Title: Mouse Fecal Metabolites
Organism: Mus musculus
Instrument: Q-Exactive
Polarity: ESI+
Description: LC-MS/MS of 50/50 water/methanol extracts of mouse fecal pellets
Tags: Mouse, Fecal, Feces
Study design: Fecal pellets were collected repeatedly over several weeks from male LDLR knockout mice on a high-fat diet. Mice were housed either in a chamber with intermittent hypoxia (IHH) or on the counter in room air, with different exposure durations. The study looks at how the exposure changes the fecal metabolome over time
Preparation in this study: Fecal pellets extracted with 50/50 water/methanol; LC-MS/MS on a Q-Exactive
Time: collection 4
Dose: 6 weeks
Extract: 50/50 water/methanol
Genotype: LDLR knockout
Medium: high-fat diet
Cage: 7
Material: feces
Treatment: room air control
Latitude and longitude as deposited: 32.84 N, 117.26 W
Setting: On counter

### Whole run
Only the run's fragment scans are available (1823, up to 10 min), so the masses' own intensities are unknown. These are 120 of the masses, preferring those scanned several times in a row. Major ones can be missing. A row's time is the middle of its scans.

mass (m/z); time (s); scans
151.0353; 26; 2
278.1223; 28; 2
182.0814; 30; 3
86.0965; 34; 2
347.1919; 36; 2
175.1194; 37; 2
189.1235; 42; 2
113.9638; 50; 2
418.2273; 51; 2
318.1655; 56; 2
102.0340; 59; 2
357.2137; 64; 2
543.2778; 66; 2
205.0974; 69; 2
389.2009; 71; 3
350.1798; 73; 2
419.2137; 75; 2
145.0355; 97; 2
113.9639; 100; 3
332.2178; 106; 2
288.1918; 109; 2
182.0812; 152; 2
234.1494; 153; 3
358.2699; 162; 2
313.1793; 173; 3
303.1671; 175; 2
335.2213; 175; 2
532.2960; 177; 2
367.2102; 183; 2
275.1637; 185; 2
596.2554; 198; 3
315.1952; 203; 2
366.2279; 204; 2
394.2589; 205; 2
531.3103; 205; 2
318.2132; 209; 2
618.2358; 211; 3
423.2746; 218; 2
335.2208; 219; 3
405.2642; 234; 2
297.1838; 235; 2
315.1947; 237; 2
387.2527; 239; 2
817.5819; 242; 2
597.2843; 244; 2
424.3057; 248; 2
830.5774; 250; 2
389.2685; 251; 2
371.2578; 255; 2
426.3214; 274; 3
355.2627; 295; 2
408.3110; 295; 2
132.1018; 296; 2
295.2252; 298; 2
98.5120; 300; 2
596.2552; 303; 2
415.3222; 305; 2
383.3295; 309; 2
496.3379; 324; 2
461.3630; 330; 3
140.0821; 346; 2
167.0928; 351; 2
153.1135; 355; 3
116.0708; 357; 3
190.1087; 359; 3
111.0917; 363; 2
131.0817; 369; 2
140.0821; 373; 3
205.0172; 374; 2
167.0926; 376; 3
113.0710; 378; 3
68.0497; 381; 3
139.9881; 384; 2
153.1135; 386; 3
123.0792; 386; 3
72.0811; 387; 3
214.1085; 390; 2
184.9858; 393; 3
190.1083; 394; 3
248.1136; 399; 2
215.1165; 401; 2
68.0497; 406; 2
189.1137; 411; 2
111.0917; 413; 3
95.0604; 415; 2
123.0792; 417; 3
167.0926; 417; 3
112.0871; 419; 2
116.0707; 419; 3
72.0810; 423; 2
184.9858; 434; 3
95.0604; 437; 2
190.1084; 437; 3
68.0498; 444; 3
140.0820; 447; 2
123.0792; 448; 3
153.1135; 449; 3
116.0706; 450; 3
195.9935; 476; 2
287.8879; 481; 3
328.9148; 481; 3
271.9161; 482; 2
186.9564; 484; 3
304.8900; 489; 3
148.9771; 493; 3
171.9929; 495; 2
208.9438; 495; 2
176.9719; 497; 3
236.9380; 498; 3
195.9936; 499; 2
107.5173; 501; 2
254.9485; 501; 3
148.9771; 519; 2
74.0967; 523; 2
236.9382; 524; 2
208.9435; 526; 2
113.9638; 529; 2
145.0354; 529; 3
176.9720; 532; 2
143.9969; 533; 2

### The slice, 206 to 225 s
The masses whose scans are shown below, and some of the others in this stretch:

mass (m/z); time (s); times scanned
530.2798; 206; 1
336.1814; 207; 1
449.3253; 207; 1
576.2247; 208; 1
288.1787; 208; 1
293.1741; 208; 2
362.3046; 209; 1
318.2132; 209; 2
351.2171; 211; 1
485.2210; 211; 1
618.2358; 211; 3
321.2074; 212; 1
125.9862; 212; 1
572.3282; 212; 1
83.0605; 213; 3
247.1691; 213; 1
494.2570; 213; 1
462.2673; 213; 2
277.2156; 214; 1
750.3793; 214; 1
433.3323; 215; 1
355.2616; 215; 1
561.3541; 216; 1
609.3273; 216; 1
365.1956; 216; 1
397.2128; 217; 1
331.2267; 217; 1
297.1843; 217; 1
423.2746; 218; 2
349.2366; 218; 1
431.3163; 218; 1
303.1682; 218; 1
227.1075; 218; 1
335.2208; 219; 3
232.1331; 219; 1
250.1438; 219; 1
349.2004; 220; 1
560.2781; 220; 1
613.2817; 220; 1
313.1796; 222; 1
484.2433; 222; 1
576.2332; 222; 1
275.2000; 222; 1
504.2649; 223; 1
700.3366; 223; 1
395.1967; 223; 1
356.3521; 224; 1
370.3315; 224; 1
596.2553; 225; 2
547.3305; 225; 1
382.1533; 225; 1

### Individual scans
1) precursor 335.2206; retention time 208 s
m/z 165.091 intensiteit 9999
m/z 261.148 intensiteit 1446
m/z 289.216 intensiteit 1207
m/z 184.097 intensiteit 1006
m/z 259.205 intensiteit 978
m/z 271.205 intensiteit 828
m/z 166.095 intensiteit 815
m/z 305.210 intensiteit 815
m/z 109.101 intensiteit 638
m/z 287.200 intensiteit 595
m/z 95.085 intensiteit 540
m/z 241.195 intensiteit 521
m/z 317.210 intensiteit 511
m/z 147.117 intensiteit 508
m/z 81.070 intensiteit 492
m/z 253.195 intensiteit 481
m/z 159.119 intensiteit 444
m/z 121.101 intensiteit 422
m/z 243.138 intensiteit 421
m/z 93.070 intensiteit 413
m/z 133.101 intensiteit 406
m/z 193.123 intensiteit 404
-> C20H31O4+; most likely C20H30O4 as [M+H]+. No structure assigned.
Peaks:
317.210: C20H29O3+ (H2O lost)
305.210: C19H29O3+ (CH2O lost)
289.216: C19H29O2+ (CH2O2 lost)
287.200: C19H27O2+ (CH4O2 lost)
271.205: C19H27O+ (CH2O2 + H2O lost)
261.148: C16H21O3+ (C4H10O lost)
259.205: C18H27O+ (C2H4O3 lost)
253.195: C19H25+
241.195: C18H25+ (C2H6O4 lost)
193.123: C12H17O2+ (C8H14O2 lost)
165.091: C10H13O2+ (C10H18O2 lost)
147.117: C11H15+ (C9H16O4 lost)
133.101: C10H13+
121.101: C9H13+
109.101: C8H13+
95.085: C7H11+
93.070: C7H9+
81.070: C6H9+

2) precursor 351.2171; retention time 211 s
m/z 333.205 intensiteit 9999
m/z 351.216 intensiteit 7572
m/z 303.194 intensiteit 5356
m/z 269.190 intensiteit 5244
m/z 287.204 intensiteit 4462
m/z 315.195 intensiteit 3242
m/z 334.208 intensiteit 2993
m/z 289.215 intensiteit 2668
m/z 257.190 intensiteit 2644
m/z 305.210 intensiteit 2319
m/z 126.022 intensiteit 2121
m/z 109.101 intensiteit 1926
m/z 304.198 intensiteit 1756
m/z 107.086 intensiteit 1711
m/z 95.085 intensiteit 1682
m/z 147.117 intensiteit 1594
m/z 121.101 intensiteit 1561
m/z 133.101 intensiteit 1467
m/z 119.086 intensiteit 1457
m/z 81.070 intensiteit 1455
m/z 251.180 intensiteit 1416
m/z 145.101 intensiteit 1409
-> The ion is C20H31O5+.
Peaks:
351.216: precursor
333.205: C20H29O4+ (H2O lost)
315.195: C20H27O3+ (2 H2O lost)
305.210: C19H29O3+ (CH2O2 lost)
303.194: C19H27O3+ (CH4O2 lost)
289.215: C19H29O2+ (CH2O3 lost)
269.190: C19H25O+
257.190: C18H25O+ (C2H6O4 lost)
251.180: C19H23+
147.117: C11H15+
145.101: C11H13+
133.101: C10H13+
121.101: C9H13+
119.086: C9H11+
109.101: C8H13+
107.086: C8H11+
95.085: C7H11+
81.070: C6H9+

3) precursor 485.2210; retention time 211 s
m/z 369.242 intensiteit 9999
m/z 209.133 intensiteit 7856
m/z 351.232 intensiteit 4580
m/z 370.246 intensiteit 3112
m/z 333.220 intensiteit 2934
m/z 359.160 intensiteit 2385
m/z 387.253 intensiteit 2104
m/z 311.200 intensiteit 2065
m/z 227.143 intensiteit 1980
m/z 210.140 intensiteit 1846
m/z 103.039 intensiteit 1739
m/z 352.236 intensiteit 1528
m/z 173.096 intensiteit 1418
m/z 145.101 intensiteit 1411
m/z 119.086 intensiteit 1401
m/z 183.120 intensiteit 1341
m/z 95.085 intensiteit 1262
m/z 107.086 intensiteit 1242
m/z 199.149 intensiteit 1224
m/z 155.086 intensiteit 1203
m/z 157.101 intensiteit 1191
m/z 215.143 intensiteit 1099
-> C24H37O8S+; most likely C24H36O8S as [M+H]+. No structure assigned. Likely class: Steroids and steroid derivatives.
Peaks:
387.253: C24H35O4+ (H2O4S lost)
311.200: C21H27O2+
227.143: C16H19O+
215.143: C15H19O+
210.140: C16H18+•
209.133: C16H17+
199.149: C15H19+
183.120: C11H19S+
173.096: C12H13O+
157.101: C12H13+
155.086: C12H11+
145.101: C11H13+
119.086: C9H11+
107.086: C8H11+
103.039: C4H7O3+
95.085: C7H11+

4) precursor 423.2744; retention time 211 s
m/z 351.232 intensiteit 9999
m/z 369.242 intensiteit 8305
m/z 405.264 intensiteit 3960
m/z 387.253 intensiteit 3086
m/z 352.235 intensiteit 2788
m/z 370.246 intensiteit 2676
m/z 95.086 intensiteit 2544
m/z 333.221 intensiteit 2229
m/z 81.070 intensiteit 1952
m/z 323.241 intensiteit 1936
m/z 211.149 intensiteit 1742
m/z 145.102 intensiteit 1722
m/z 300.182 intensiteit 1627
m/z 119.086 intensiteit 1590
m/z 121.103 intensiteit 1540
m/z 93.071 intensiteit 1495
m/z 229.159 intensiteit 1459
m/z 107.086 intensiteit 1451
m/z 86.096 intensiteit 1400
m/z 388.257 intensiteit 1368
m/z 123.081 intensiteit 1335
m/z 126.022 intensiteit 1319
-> Neutral losses: H2O to 405.264, 2 H2O to 387.253, 3 H2O to 369.242. Low-mass fragments fit 145.102 C11H13+, 119.086 C9H11+, 107.086 C8H11+, 95.086 C7H11+, 93.071 C7H9+, 86.096 C5H12N+, 81.070 C6H9+.

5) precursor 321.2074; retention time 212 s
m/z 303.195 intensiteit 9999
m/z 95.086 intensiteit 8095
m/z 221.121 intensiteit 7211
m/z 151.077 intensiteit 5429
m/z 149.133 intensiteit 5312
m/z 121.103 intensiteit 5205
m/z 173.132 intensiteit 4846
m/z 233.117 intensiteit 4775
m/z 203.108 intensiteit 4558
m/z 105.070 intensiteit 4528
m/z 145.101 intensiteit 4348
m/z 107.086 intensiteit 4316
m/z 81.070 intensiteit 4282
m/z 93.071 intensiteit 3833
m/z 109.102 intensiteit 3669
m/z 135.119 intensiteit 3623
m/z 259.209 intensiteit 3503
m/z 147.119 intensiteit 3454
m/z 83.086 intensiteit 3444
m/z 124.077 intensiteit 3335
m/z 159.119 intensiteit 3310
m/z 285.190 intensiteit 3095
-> The ion is C19H29O4+.
Peaks:
303.195: C19H27O3+ (H2O lost)
233.117: C14H17O3+ (C5H12O lost)
203.108: C13H15O2+ (C6H14O2 lost)
173.132: C13H17+ (C6H12O4 lost)
149.133: C11H17+ (C8H12O4 lost)
145.101: C11H13+ (C8H16O4 lost)
107.086: C8H11+
105.070: C8H9+
95.086: C7H11+
93.071: C7H9+
83.086: C6H11+
81.070: C6H9+

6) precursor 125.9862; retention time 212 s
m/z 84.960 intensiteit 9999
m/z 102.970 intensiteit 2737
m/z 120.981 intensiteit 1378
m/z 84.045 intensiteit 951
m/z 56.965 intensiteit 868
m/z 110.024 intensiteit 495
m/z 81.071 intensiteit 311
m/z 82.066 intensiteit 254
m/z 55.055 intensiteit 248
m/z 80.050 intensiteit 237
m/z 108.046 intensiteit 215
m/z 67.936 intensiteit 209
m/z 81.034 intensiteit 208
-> Probably not a sample metabolite as such: calcium adduct ion, CaC3H4NO2+.

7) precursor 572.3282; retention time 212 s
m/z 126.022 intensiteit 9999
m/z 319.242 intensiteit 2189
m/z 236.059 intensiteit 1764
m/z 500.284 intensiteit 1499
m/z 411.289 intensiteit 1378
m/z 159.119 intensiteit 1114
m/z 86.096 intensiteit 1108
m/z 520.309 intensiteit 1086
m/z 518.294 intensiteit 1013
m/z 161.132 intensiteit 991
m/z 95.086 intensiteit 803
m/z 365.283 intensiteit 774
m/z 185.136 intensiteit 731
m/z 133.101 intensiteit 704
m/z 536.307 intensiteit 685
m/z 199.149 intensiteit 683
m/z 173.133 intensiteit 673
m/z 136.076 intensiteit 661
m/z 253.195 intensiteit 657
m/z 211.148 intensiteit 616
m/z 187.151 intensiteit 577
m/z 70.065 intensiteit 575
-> C29H50NO8S+; most likely C29H49NO8S as [M+H]+. No structure assigned.
Peaks:
536.307: C29H46NO6S+ (2 H2O lost)
518.294: C29H44NO5S+ (3 H2O lost)
500.284: C29H42NO4S+
411.289: C27H39O3+
365.283: C26H37O+
253.195: C19H25+
236.059: C8H14NO5S+
211.148: C16H19+
199.149: C15H19+
187.151: C11H23S+
185.136: C11H21S+
173.133: C13H17+
161.132: C12H17+
136.076: C8H10NO+
133.101: C10H13+
126.022: C2H8NO3S+
95.086: C7H11+
86.096: C5H12N+
70.065: C4H8N+

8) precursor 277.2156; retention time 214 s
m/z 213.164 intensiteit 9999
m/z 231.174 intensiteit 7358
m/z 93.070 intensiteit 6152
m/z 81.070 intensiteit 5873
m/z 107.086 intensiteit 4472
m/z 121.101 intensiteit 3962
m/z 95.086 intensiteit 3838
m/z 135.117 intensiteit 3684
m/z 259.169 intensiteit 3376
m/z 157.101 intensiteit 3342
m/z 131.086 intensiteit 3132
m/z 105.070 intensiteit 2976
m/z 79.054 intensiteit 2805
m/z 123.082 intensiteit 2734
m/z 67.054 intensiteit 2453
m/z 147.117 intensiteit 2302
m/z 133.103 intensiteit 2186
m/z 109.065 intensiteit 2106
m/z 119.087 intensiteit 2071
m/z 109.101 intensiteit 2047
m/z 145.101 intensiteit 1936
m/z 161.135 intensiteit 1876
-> The ion is C18H29O2+. Likely class: Fatty Acyls. A better scan would help confirm this.
Peaks:
231.174: C16H23O+ (C2H6O lost)
213.164: C16H21+
147.117: C11H15+ (C7H14O2 lost)
145.101: C11H13+ (C7H16O2 lost)
135.117: C10H15+ (C8H14O2 lost)
131.086: C10H11+ (C8H18O2 lost)
121.101: C9H13+ (C9H16O2 lost)
109.101: C8H13+ (C10H16O2 lost)
109.065: C7H9O+ (C11H20O lost)
107.086: C8H11+ (C10H18O2 lost)
105.070: C8H9+ (C10H20O2 lost)
95.086: C7H11+ (C11H18O2 lost)
93.070: C7H9+ (C11H20O2 lost)
81.070: C6H9+ (C12H20O2 lost)
79.054: C6H7+ (C12H22O2 lost)
67.054: C5H7+

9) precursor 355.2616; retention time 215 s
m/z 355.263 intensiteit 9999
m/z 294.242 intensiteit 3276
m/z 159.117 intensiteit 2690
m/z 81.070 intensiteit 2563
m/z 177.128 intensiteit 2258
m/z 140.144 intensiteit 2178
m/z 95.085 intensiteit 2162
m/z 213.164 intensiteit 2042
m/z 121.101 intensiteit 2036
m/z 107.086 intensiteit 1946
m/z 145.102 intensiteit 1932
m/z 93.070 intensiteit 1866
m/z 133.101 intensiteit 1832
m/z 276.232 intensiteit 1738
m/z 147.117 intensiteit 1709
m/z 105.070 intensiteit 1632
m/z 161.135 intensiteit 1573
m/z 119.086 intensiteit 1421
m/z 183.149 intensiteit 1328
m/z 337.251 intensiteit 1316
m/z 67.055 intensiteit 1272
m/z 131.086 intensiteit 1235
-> The ion is C24H35O2+.
Peaks:
355.263: precursor
337.251: C24H33O+ (H2O lost)
213.164: C16H21+ (C8H14O2 lost)
177.128: C12H17O+ (C12H18O lost)
159.117: C12H15+ (C12H20O2 lost)
147.117: C11H15+
145.102: C11H13+
133.101: C10H13+
131.086: C10H11+
121.101: C9H13+
119.086: C9H11+
107.086: C8H11+
105.070: C8H9+
95.085: C7H11+
93.070: C7H9+
81.070: C6H9+
67.055: C5H7+

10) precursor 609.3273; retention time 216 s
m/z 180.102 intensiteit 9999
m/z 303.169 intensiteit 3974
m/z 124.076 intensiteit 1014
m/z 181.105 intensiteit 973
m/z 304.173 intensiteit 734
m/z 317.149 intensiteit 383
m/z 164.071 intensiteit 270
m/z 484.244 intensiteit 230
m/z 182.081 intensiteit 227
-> Ion formula probably C33H45N4O7+.
Peaks:
303.169: C17H23N2O3+
180.102: C10H14NO2+
124.076: C7H10NO+

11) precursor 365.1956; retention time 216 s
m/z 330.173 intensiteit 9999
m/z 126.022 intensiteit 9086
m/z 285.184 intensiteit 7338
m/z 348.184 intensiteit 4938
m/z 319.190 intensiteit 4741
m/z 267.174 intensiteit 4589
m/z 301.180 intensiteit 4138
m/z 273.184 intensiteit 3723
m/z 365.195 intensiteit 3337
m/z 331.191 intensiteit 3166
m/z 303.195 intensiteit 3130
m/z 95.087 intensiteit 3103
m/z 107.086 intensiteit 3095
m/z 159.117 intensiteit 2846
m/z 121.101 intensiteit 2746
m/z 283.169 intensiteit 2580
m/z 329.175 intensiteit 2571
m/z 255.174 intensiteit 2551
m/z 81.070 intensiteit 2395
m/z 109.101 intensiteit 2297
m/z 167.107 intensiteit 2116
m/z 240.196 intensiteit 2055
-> Ion formula probably C20H29O6+.
Peaks:
365.195: precursor
329.175: C20H25O4+ (2 H2O lost)
319.190: C19H27O4+ (CH2O2 lost)
303.195: C19H27O3+ (CH2O3 lost)
301.180: C19H25O3+ (CH2O2 + H2O lost)
285.184: C19H25O2+ (CH4O4 lost)
283.169: C19H23O2+
273.184: C18H25O2+ (C2H4O4 lost)
267.174: C19H23O+
255.174: C18H23O+ (C2H6O5 lost)
167.107: C10H15O2+ (C10H14O4 lost)
159.117: C12H15+
121.101: C9H13+
109.101: C8H13+
107.086: C8H11+
95.087: C7H11+
81.070: C6H9+

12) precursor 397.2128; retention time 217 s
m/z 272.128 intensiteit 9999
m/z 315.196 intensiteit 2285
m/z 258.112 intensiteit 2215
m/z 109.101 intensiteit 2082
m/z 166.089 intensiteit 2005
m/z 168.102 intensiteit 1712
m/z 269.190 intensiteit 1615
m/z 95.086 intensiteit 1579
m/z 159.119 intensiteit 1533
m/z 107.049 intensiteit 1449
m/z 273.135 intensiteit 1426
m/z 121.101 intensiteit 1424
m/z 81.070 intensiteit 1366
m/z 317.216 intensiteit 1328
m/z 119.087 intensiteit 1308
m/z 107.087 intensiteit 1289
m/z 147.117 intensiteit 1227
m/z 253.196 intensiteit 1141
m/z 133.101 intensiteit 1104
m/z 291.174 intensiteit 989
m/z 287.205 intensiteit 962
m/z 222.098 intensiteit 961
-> Low-mass fragments fit 147.117 C11H15+, 133.101 C10H13+, 121.101 C9H13+, 109.101 C8H13+, 107.087 C8H11+, 95.086 C7H11+, 81.070 C6H9+. Ranked ion formulas (unconfirmed): C23H29N2O4+, score 0.25.

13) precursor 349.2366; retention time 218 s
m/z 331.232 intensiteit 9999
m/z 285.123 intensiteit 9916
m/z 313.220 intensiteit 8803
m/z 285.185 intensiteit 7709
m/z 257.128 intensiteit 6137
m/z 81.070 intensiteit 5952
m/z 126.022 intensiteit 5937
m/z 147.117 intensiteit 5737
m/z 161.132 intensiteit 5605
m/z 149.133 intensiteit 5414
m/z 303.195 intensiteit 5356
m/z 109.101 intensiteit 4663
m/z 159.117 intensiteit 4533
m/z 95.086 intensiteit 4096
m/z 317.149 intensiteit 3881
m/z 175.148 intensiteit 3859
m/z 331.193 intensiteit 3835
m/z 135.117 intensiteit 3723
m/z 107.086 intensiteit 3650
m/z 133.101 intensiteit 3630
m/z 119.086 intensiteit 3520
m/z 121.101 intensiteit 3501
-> C21H33O4+; most likely C21H32O4 as [M+H]+. No structure assigned.
Possible structures for C21H32O4 [M+H]+ (probability):
0.38 Alfadolone, CC12CC(=O)C3C(CCC4CC(O)CCC43C)C1CCC2C(=O)CO
0.10 CC(=O)C1(O)CCC2C3CCC4CC(O)CCC4(C)C3C(=O)CC21C
0.52 something else
Peaks:
303.195: C19H27O3+ (C2H6O lost)
285.185: C19H25O2+
175.148: C13H19+ (C8H14O4 lost)
161.132: C12H17+ (C9H16O4 lost)
159.117: C12H15+ (C9H18O4 lost)
149.133: C11H17+
147.117: C11H15+
135.117: C10H15+
133.101: C10H13+
121.101: C9H13+
119.086: C9H11+
109.101: C8H13+
107.086: C8H11+
95.086: C7H11+
81.070: C6H9+

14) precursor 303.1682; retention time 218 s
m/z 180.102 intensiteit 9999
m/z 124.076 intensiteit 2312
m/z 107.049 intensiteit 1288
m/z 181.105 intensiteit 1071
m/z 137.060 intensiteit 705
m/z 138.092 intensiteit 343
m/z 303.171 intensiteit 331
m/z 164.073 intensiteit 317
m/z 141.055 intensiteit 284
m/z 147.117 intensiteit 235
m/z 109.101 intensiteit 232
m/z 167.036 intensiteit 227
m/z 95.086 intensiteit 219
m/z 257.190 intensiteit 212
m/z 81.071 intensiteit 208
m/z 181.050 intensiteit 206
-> C17H23N2O3+; most likely C17H22N2O3 as [M+H]+. No structure assigned.
Peaks:
303.171: precursor
180.102: C10H14NO2+ (C7H9NO lost)
137.060: C8H9O2+ (C9H14N2O lost)
124.076: C7H10NO+ (C10H13NO2 lost)
107.049: C7H7O+ (C10H16N2O2 lost)

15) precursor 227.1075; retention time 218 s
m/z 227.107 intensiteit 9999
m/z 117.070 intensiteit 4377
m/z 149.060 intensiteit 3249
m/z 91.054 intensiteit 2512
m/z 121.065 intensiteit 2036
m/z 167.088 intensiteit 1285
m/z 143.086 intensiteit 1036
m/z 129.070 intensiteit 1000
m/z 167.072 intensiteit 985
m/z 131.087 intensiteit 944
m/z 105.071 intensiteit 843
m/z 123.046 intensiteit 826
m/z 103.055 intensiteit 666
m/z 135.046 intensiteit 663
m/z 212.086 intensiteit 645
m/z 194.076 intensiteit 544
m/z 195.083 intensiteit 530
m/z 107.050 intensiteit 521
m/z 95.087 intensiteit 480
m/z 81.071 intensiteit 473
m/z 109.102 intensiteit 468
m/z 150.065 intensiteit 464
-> [M+H]+ of C15H14O2; best candidate, uncertain: Pinosylvin methyl ether, COc1cc(O)cc(C=Cc2ccccc2)c1.
Possible structures for C15H14O2 [M+H]+ (probability):
0.63 Pinosylvin methyl ether, COc1cc(O)cc(C=Cc2ccccc2)c1
0.04 C=C1C(OC)=CC(=O)C1C=Cc1ccccc1
0.03 5-methoxy-2-[(E)-2-phenylethenyl]phenol, COc1ccc(C=Cc2ccccc2)c(O)c1
0.30 something else
Peaks:
227.107: precursor
149.060: C9H9O2+ (C6H6 lost)
143.086: C11H11+ (C4H4O2 lost)
129.070: C10H9+ (C5H6O2 lost)
121.065: C8H9O+ (C7H6O lost)
117.070: C9H9+ (C6H6O2 lost)
107.050: C7H7O+ (C8H8O lost)
105.071: C8H9+ (C7H6O2 lost)
103.055: C8H7+ (C7H8O2 lost)
95.087: C7H11+ (C8H4O2 lost)
91.054: C7H7+ (C8H8O2 lost)
81.071: C6H9+ (C9H6O2 lost)

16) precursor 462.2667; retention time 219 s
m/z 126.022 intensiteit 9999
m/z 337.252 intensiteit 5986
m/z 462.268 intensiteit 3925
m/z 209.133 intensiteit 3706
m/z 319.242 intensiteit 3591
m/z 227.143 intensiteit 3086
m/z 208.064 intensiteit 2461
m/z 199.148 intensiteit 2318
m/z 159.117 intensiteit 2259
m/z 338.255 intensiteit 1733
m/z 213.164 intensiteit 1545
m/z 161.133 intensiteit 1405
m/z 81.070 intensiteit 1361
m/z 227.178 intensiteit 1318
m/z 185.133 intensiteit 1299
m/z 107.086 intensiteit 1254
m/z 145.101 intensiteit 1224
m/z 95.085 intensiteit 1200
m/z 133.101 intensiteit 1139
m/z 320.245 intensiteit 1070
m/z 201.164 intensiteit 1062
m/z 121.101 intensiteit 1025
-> Ion formula probably C26H40NO4S+.
Peaks:
462.268: precursor
337.252: C24H33O+ (C2H7NO3S lost)
319.242: C24H31+
227.178: C17H23+
227.143: C16H19O+
213.164: C16H21+
209.133: C16H17+
208.064: C7H14NO4S+
201.164: C15H21+
199.148: C15H19+
185.133: C14H17+
161.133: C12H17+
159.117: C12H15+
145.101: C11H13+
133.101: C10H13+
126.022: C2H8NO3S+
121.101: C9H13+
107.086: C8H11+
95.085: C7H11+
81.070: C6H9+

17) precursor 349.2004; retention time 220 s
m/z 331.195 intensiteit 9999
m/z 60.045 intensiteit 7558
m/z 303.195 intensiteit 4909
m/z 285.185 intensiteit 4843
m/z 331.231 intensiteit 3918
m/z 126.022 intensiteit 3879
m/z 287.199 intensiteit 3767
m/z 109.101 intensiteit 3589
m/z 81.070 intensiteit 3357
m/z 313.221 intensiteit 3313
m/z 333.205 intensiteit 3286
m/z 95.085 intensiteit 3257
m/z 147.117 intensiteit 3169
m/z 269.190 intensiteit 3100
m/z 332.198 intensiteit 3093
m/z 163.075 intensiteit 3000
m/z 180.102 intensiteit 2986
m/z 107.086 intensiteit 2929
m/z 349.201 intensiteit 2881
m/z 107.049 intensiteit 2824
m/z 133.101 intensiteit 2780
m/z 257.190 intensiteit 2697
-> C20H29O5+; most likely C20H28O5 as [M+H]+. No structure assigned.
Peaks:
349.201: precursor
303.195: C19H27O3+ (CH2O2 lost)
287.199: C19H27O2+ (CH2O3 lost)
285.185: C19H25O2+ (CH2O2 + H2O lost)
269.190: C19H25O+ (CH4O4 lost)
257.190: C18H25O+ (C2H4O4 lost)
163.075: C10H11O2+ (C10H18O3 lost)
147.117: C11H15+
133.101: C10H13+
109.101: C8H13+
107.086: C8H11+
107.049: C7H7O+
95.085: C7H11+
81.070: C6H9+

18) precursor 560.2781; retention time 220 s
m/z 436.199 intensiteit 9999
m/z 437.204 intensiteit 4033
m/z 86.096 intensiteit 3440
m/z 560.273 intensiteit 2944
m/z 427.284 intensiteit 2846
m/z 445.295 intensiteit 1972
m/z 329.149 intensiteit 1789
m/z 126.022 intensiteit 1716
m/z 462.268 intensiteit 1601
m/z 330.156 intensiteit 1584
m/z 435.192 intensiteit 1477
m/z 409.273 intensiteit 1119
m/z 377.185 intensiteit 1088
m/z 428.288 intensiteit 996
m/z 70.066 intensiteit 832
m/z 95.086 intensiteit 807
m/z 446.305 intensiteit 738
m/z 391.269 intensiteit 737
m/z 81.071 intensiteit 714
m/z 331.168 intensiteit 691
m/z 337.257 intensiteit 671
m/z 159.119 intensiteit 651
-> Low-mass fragments fit 95.086 C7H11+, 86.096 C5H12N+, 81.071 C6H9+, 70.066 C4H8N+.

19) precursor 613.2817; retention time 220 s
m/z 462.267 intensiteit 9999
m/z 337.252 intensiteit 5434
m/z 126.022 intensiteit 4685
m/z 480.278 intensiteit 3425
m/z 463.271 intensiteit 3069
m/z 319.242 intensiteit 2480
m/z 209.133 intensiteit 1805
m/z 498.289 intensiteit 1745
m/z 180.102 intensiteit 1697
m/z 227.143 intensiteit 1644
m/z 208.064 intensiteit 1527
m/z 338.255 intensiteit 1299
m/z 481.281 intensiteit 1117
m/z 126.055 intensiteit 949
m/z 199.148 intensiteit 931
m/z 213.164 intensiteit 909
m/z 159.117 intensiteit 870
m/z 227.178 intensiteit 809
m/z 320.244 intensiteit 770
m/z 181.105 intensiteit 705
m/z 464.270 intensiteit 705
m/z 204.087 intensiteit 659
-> Tentatively 3-Sulfocholyltaurine, CC(CCC(=O)NCCS(=O)(=O)O)C1CCC2C3C(O)CC4CC(OS(=O)(=O)O)CCC4(C)C3CC(O)C12C or a related isomer (C26H45NO10S2, [M+NH4]+). Likely class: Steroids and steroid derivatives.
Possible structures for C26H45NO10S2 [M+NH4]+ (probability):
0.28 3-Sulfocholyltaurine, CC(CCC(=O)NCCS(=O)(=O)O)C1CCC2C3C(O)CC4CC(OS(=O)(=O)O)CCC4(C)C3CC(O)C12C
0.14 CC(CCC(=O)NCCS(=O)(=O)O)C1CCC2C3C(OS(=O)(=O)O)CC4CC(O)CCC4(C)C3CC(O)C12C
0.03 CC(CCC(=O)NCCS(=O)(=O)O)C1CCC2C3C(O)CC4CC(O)CCC4(C)C3CC(OS(=O)(=O)O)C12C (in silico)
0.55 something else
Peaks:
498.289: C23H48NO6S2+ (C3HNO4 lost)
227.178: C17H23+
227.143: C16H19O+
213.164: C16H21+
208.064: C7H14NO4S+
199.148: C15H19+
180.102: C10H14NO2+
159.117: C12H15+
126.055: C6H8NO2+
126.022: C2H8NO3S+

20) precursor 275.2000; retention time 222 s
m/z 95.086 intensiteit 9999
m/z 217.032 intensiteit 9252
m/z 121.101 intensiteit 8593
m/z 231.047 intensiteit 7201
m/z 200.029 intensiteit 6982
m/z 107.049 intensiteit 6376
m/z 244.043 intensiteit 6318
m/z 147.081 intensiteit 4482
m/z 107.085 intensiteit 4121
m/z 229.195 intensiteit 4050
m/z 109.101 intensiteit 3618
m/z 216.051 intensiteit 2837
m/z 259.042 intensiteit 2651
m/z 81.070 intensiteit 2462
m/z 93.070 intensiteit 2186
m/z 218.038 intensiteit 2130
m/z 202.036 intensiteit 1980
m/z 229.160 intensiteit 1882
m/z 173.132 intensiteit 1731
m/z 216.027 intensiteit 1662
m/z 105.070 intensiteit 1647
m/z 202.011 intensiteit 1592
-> Ion formula probably C18H27O2+.
Peaks:
229.195: C17H25+ (CH2O2 lost)
229.160: C16H21O+ (C2H6O lost)
173.132: C13H17+ (C5H10O2 lost)
147.081: C10H11O+ (C8H16O lost)
121.101: C9H13+ (C9H14O2 lost)
109.101: C8H13+ (C10H14O2 lost)
107.085: C8H11+ (C10H16O2 lost)
107.049: C7H7O+ (C11H20O lost)
105.070: C8H9+ (C10H18O2 lost)
95.086: C7H11+ (C11H16O2 lost)
93.070: C7H9+ (C11H18O2 lost)
81.070: C6H9+ (C12H18O2 lost)

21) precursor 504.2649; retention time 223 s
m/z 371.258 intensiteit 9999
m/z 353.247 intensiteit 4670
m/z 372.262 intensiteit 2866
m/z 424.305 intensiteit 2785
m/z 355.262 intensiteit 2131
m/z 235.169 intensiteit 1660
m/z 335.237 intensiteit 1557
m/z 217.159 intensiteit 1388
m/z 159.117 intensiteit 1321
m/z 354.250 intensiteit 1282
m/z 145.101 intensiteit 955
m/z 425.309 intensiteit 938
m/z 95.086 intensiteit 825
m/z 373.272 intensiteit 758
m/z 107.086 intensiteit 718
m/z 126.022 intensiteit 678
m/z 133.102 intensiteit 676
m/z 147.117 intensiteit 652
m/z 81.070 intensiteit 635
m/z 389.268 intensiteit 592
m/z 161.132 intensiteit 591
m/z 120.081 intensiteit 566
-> Ion formula probably C24H42NO8S+.

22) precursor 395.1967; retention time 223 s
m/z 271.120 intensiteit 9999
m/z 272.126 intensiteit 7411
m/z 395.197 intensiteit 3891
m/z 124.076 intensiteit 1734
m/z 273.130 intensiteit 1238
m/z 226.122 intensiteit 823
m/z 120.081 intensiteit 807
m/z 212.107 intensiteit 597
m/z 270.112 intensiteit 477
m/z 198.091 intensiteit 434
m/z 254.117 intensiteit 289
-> Ion formula probably C23H27N2O4+.
Peaks:
395.197: precursor
272.126: C16H18NO3+ (C7H9NO lost)
271.120: C16H17NO3+•
270.112: C16H16NO3+ (C7H11NO lost)
226.122: C15H16NO+ (C8H11NO3 lost)
212.107: C14H14NO+ (C9H13NO3 lost)
198.091: C13H12NO+ (C10H15NO3 lost)
124.076: C7H10NO+
120.081: C8H10N+

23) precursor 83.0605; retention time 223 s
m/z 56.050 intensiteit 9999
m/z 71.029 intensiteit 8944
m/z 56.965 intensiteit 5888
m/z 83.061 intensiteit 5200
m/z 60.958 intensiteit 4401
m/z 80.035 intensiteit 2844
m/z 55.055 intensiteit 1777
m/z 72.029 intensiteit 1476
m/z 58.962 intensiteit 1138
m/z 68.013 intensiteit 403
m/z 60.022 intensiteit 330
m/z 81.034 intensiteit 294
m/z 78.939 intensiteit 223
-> The ion is C4H7N2+. A better scan would help confirm this. Much of the strong signal is not assigned to this ion.

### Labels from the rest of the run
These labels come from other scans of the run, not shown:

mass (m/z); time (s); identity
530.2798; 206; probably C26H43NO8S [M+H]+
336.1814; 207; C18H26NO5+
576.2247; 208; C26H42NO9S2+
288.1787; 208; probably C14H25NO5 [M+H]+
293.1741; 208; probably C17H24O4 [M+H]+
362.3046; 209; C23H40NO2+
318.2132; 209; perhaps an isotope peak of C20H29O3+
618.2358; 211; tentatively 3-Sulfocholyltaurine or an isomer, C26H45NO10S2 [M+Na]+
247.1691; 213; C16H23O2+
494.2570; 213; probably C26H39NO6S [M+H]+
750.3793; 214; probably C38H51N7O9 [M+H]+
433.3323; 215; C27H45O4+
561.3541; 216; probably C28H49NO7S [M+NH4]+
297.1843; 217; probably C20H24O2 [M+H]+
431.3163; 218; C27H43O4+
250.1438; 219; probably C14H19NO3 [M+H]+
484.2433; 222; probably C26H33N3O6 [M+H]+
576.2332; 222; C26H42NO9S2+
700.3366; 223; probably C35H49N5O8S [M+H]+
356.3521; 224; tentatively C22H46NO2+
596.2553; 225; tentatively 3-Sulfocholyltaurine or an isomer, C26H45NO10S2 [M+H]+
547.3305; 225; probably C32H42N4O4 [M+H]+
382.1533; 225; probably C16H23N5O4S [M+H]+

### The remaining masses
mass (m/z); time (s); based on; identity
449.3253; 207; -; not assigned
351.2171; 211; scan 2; C20H31O5+
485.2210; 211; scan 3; probably C24H36O8S [M+H]+
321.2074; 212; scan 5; C19H29O4+
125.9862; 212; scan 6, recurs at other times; probably a calcium adduct ion (perhaps background, or a peak's tail)
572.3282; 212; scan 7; probably C29H49NO8S [M+H]+
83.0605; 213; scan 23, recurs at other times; probably C4H7N2+ (the spectrum may be mixed) (perhaps background, or a peak's tail)
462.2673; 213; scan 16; tentatively C26H40NO4S+
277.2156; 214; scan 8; probably C18H29O2+
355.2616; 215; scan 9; C24H35O2+
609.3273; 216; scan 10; tentatively C33H45N4O7+
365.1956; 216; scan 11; tentatively C20H29O6+
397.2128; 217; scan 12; not assigned
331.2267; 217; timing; probably [M+H-H2O]+ of the molecule that gives 349.2366 (C21H32O4)
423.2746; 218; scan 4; not assigned
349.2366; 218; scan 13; probably C21H32O4 [M+H]+
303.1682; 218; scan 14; probably C17H22N2O3 [M+H]+
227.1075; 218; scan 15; tentatively Pinosylvin methyl ether, C15H14O2 [M+H]+
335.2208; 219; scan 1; probably C20H30O4 [M+H]+
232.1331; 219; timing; probably [M+H-H2O]+ of the molecule that gives 250.1438 (C14H19NO3)
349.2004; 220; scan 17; probably C20H28O5 [M+H]+
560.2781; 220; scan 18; not assigned
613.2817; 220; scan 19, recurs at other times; tentatively 3-Sulfocholyltaurine or an isomer, C26H45NO10S2 [M+NH4]+ (perhaps background, or a peak's tail)
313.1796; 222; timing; probably [M+H-2H2O]+ of the molecule that gives 349.2004 (C20H28O5)
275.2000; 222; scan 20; tentatively C18H27O2+
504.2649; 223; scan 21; tentatively C24H42NO8S+
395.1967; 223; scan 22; tentatively C23H27N2O4+
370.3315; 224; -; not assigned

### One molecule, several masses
- At 218 s, 2 masses probably come from one molecule, C21H32O4: 349.2366 [M+H]+ and 331.2267 [M+H-H2O]+.
- At 219 s, 2 masses probably come from one molecule, C14H19NO3: 250.1438 [M+H]+ and 232.1331 [M+H-H2O]+.
- At 220 s, 2 masses probably come from one molecule, C20H28O5: 349.2004 [M+H]+ and 313.1796 [M+H-2H2O]+.